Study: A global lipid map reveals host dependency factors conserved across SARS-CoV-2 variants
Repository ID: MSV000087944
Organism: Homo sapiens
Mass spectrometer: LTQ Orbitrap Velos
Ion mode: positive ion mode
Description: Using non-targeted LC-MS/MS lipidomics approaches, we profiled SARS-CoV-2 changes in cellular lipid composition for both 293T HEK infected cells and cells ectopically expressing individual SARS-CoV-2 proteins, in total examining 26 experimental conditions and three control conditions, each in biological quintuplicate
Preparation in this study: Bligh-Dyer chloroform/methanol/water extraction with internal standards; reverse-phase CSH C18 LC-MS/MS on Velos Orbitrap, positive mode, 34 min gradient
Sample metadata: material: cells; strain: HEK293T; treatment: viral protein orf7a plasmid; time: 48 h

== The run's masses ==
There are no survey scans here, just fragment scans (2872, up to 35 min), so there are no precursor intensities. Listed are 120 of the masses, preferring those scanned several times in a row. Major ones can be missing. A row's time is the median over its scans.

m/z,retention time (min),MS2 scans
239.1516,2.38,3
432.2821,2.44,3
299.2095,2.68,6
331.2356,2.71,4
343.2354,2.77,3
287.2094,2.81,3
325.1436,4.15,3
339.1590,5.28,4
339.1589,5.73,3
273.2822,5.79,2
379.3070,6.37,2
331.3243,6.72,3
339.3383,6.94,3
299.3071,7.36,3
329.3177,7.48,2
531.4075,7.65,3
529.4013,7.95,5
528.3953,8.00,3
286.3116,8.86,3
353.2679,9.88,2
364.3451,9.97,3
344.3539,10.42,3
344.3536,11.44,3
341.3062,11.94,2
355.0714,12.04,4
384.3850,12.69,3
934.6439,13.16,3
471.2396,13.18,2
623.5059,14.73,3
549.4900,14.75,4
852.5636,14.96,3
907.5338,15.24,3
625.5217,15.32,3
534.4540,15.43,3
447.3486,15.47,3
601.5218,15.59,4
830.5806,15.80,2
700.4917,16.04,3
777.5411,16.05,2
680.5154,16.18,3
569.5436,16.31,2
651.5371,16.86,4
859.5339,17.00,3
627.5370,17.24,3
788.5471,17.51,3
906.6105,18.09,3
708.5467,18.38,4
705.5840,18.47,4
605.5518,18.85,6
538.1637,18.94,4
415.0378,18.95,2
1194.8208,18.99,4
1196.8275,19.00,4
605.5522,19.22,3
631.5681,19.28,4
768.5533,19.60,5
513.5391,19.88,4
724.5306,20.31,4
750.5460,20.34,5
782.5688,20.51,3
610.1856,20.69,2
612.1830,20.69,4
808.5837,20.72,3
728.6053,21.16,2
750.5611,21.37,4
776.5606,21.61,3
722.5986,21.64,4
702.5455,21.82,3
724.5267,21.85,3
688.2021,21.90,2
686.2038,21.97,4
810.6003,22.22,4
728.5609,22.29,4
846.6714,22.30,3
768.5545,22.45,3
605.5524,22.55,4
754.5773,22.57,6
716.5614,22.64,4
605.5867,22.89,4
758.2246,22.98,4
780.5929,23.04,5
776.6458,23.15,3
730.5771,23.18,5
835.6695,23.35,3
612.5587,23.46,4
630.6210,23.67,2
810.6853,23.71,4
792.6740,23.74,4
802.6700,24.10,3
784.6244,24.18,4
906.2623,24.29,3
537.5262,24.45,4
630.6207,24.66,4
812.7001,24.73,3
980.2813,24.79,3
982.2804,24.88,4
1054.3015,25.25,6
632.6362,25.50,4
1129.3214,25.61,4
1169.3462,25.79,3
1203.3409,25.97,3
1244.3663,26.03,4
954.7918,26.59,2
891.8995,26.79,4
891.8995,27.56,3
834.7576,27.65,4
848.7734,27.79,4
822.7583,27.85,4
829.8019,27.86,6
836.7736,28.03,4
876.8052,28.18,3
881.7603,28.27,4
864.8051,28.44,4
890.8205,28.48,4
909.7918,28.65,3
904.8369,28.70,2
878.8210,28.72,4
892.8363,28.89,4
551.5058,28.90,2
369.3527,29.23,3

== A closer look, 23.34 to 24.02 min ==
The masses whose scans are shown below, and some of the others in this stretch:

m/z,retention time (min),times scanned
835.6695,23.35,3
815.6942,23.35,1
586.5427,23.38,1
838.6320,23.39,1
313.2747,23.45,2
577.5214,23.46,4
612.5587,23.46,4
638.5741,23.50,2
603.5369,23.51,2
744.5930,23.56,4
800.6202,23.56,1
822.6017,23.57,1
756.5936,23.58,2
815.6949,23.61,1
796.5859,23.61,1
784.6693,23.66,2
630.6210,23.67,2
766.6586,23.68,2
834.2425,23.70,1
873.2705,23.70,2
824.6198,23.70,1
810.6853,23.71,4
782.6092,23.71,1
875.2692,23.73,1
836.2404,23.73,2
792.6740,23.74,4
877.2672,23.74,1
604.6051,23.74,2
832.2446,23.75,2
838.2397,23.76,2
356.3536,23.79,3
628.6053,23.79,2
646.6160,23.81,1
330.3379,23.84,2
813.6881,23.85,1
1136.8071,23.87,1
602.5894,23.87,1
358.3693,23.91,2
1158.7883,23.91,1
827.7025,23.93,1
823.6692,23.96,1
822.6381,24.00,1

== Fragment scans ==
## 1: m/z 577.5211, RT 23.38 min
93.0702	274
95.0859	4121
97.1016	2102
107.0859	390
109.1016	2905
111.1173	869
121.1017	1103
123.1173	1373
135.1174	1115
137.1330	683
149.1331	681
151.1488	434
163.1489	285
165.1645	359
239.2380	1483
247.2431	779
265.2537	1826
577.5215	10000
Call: Composition C37H69O4+; not identified further. (p = 1.00). Likely class: Glycerolipids.
Assigned peaks: 93.0702: C7H9+; 95.0859: C7H11+; 97.1016: C7H13+; 107.0859: C8H11+; 109.1016: C8H13+; 111.1173: C8H15+; 121.1017: C9H13+; 123.1173: C9H15+; 135.1174: C10H15+; 137.1330: C10H17+; 149.1331: C11H17+; 151.1488: C11H19+; 163.1489: C12H19+; 165.1645: C12H21+; 239.2380: C16H31O+; 247.2431: C18H31+; 265.2537: C18H33O+; 577.5215: C37H69O4+ precursor

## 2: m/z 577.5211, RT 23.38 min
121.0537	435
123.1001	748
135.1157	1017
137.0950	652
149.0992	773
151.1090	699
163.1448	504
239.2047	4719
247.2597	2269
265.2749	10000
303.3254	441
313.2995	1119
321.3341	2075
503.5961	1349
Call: Composition C37H69O4+; not identified further. A better scan would help confirm this. Some main peaks are unassigned, so the spectrum may be mixed.

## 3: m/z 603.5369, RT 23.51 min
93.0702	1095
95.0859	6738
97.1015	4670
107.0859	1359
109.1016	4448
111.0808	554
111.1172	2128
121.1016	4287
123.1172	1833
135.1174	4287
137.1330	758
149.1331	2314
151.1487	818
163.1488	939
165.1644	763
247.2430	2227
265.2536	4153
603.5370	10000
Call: Composition C39H71O4+; not identified further. (p = 1.00). Likely class: Glycerolipids.
Assigned peaks: 93.0702: C7H9+; 95.0859: C7H11+; 97.1015: C7H13+; 107.0859: C8H11+; 109.1016: C8H13+; 111.0808: C7H11O+; 111.1172: C8H15+; 121.1016: C9H13+; 123.1172: C9H15+; 135.1174: C10H15+; 137.1330: C10H17+; 149.1331: C11H17+; 151.1487: C11H19+; 163.1488: C12H19+; 165.1644: C12H21+; 247.2430: C18H31+; 265.2536: C18H33O+; 603.5370: C39H71O4+ precursor

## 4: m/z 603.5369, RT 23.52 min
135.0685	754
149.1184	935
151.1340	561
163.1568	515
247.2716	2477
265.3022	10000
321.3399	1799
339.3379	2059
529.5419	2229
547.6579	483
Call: Ion formula probably C39H71O4+. Some main peaks are unassigned, so the spectrum may be mixed.

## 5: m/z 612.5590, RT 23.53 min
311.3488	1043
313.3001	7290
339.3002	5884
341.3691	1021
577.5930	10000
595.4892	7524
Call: Ion formula probably C37H74NO5+. Some main peaks are unassigned, so the spectrum may be mixed.

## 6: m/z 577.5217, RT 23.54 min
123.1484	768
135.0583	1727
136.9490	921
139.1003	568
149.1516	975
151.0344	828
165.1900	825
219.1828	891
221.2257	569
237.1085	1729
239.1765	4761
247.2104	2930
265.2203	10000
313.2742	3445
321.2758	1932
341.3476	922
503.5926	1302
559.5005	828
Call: Ion formula probably C37H69O4+. Some main peaks are unassigned, so the spectrum may be mixed.

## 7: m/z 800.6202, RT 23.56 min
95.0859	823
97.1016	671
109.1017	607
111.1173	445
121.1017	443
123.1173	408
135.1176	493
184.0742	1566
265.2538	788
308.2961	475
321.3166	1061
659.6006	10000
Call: Composition C45H87NO8P+; not identified further. (p = 1.00). Likely class: Glycerophospholipids.
Assigned peaks: 95.0859: C7H11+; 97.1016: C7H13+; 109.1017: C8H13+; 111.1173: C8H15+; 121.1017: C9H13+; 123.1173: C9H15+; 135.1176: C10H15+; 184.0742: C5H15NO4P+; 265.2538: C18H33O+; 308.2961: C20H38NO+; 321.3166: C22H41O+; 659.6006: C43H79O4+

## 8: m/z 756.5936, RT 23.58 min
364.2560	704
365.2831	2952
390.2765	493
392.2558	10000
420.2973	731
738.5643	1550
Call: Ion formula probably C43H83NO7P+.

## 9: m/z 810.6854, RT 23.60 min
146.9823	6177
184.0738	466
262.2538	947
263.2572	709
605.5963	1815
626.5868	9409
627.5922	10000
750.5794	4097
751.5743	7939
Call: Ion formula probably C48H92NO8+.

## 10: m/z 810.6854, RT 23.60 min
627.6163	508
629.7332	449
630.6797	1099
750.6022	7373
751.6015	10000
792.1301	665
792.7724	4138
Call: Ion formula probably C48H92NO8+. A better scan would help confirm this.

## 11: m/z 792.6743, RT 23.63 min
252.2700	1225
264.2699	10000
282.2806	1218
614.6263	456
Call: Likely the lipid HexCer 42:2;O2 (C48H91NO8, [M+H-H2O]+). (p = 0.82).
Assigned peaks: 252.2700: C17H34N+; 264.2699: C18H34N+; 282.2806: C18H36NO+; 614.6263: C42H80NO+

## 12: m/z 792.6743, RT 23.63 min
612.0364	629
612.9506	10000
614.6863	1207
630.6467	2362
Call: Composition C48H90NO7+; not identified further. A better scan would help confirm this. Some main peaks are unassigned, so the spectrum may be mixed.

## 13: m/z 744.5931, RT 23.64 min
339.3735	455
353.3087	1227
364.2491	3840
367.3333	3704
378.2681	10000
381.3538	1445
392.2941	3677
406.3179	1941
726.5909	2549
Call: Ion formula probably C42H83NO7P+. A better scan would help confirm this.

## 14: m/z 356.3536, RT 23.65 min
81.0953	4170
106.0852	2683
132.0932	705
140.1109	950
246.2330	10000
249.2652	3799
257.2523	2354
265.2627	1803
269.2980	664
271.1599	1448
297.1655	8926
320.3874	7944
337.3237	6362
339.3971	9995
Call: Ion formula probably C22H46NO2+. Some main peaks are unassigned, so the spectrum may be mixed.

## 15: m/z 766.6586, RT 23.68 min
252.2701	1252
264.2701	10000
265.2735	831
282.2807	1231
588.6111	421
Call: Ion C46H88NO7+, likely [M+H-H2O]+ of C46H89NO8; structure open. (p = 0.99). Likely class: Sphingolipids.
Assigned peaks: 252.2701: C17H34N+; 264.2701: C18H34N+; 282.2807: C18H36NO+; 588.6111: C40H78NO+

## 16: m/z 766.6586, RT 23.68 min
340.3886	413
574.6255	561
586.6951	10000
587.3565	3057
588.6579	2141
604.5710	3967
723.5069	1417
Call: Composition C46H88NO7+; not identified further. A better scan would help confirm this. Some main peaks are unassigned, so the spectrum may be mixed.

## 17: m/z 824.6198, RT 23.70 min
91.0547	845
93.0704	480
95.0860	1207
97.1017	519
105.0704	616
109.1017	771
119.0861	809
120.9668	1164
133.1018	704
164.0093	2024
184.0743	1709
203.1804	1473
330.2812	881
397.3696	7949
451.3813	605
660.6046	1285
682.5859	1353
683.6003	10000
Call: Composition C47H87NO8P+; not identified further. (p = 1.00). Likely class: Glycerophospholipids.
Assigned peaks: 91.0547: C7H7+; 93.0704: C7H9+; 95.0860: C7H11+; 97.1017: C7H13+; 105.0704: C8H9+; 109.1017: C8H13+; 119.0861: C9H11+; 133.1018: C10H13+; 184.0743: C5H15NO4P+; 203.1804: C15H23+; 330.2812: C22H36NO+; 397.3696: C25H49O3+; 451.3813: C28H51O4+; 683.6003: C45H79O4+

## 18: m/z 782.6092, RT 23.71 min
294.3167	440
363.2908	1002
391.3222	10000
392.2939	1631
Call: Composition C45H85NO7P+; not identified further. (p = 0.99). Likely class: Glycerophospholipids.
Assigned peaks: 294.3167: C20H40N+; 363.2908: C23H39O3+; 391.3222: C25H43O3+; 392.2939: C20H43NO4P+

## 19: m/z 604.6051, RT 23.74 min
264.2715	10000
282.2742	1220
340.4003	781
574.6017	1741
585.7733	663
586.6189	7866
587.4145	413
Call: The fragments point to ceramide: Cer 18:1;O2/22:0, C40H79NO3, [M+H-H2O]+. Double-bond positions are not determined.

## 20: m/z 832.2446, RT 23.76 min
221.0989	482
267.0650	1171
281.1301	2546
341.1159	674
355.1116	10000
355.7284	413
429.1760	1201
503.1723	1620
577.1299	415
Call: Likely siloxane background ion. A better scan would help confirm this. (p = 0.93)

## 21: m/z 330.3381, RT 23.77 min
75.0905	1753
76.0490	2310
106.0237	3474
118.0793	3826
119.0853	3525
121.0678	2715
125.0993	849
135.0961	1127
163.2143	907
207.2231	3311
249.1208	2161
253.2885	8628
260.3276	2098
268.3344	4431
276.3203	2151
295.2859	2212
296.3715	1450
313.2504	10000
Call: Ion formula probably C20H44NO2+. Some main peaks are unassigned, so the spectrum may be mixed.

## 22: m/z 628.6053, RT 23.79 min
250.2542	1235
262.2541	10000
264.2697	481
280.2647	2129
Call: Composition C42H78NO2+; not identified further. (p = 1.00).
Assigned peaks: 250.2542: C17H32N+; 262.2541: C18H32N+; 264.2697: C18H34N+; 280.2647: C18H34NO+

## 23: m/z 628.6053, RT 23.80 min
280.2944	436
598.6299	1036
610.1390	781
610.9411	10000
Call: Composition C42H78NO2+; not identified further. A better scan would help confirm this. Some main peaks are unassigned, so the spectrum may be mixed.

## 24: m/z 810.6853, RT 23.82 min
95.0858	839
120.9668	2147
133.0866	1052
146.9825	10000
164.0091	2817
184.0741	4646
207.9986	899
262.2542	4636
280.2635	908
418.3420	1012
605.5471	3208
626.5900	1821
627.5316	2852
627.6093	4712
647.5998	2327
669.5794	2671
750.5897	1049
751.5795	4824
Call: Fragments with one fitting formula: 133.0866 C6H13O3+, 95.0858 C7H11+.

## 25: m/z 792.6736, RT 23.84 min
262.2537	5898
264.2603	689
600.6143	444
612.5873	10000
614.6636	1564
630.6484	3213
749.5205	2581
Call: Likely the lipid HexCer 42:2;O2 (C48H91NO8, [M+H-H2O]+). (p = 0.77).
Assigned peaks: 262.2537: C18H32N+; 612.5873: C42H76O2+•; 614.6636: C43H84N+

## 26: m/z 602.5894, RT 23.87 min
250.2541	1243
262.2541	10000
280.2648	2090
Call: Composition C40H76NO2+; not identified further. (p = 1.00). Likely class: Fatty Acyls.
Assigned peaks: 250.2541: C17H32N+; 262.2541: C18H32N+; 280.2648: C18H34NO+

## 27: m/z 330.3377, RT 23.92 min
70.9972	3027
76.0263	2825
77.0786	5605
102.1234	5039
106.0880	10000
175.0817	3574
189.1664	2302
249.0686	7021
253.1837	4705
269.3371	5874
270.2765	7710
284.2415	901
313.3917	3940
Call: Ion formula probably C20H44NO2+. Some main peaks are unassigned, so the spectrum may be mixed.

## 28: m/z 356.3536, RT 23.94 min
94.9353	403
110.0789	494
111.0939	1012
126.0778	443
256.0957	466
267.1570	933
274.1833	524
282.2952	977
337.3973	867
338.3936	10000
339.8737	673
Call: Composition C22H46NO2+; not identified further. Some main peaks are unassigned, so the spectrum may be mixed.

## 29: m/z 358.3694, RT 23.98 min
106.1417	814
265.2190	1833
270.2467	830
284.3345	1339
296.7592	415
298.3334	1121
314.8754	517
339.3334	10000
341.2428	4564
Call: Ion formula probably C22H48NO2+.

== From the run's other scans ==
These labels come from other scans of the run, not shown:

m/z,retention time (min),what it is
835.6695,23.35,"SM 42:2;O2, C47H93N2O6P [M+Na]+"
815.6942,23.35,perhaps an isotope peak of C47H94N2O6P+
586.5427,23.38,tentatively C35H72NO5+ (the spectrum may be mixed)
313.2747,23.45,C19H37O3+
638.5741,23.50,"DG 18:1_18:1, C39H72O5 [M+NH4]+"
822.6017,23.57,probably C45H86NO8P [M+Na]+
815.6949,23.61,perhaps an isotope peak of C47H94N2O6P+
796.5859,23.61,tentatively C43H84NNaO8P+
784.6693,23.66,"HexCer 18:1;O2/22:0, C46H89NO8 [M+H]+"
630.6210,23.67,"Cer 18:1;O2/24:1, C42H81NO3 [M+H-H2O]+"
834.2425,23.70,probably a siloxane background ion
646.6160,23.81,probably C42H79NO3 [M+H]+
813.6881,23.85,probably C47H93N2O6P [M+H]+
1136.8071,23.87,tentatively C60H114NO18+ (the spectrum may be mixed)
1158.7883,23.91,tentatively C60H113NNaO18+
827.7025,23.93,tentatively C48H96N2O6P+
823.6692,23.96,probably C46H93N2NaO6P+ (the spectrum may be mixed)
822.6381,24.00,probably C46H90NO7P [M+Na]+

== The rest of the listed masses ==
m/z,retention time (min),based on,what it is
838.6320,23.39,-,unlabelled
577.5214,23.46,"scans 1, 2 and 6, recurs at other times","C37H69O4+ (perhaps background, or a peak's tail)"
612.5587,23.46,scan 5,tentatively C37H74NO5+ (the spectrum may be mixed)
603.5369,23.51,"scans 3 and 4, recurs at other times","C39H71O4+ (perhaps background, or a peak's tail)"
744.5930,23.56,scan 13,tentatively C42H83NO7P+
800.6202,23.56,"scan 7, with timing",probably [M+H]+ of the molecule that gives 822.6017 (C45H86NO8P)
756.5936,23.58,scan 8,tentatively C43H83NO7P+
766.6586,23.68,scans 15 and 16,probably C46H89NO8 [M+H-H2O]+
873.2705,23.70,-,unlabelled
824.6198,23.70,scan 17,C47H87NO8P+
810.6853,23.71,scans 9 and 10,tentatively C48H92NO8+
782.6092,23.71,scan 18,C45H85NO7P+
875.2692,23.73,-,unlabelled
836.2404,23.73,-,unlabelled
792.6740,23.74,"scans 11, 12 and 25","likely HexCer 42:2;O2, C48H91NO8 [M+H-H2O]+"
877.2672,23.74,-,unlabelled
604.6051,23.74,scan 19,"Cer 18:1;O2/22:0, C40H79NO3 [M+H-H2O]+"
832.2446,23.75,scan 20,probably a siloxane background ion
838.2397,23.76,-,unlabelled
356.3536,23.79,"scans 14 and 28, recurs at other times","tentatively C22H46NO2+ (the spectrum may be mixed) (perhaps background, or a peak's tail)"
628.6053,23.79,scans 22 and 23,C42H78NO2+
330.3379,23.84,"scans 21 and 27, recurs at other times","tentatively C20H44NO2+ (the spectrum may be mixed) (perhaps background, or a peak's tail)"
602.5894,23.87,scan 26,C40H76NO2+
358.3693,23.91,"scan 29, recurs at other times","tentatively C22H48NO2+ (perhaps background, or a peak's tail)"

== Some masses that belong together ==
- At 23.57 min, 2 masses probably come from one molecule, C45H86NO8P: 822.6017 [M+Na]+ and 800.6202 [M+H]+.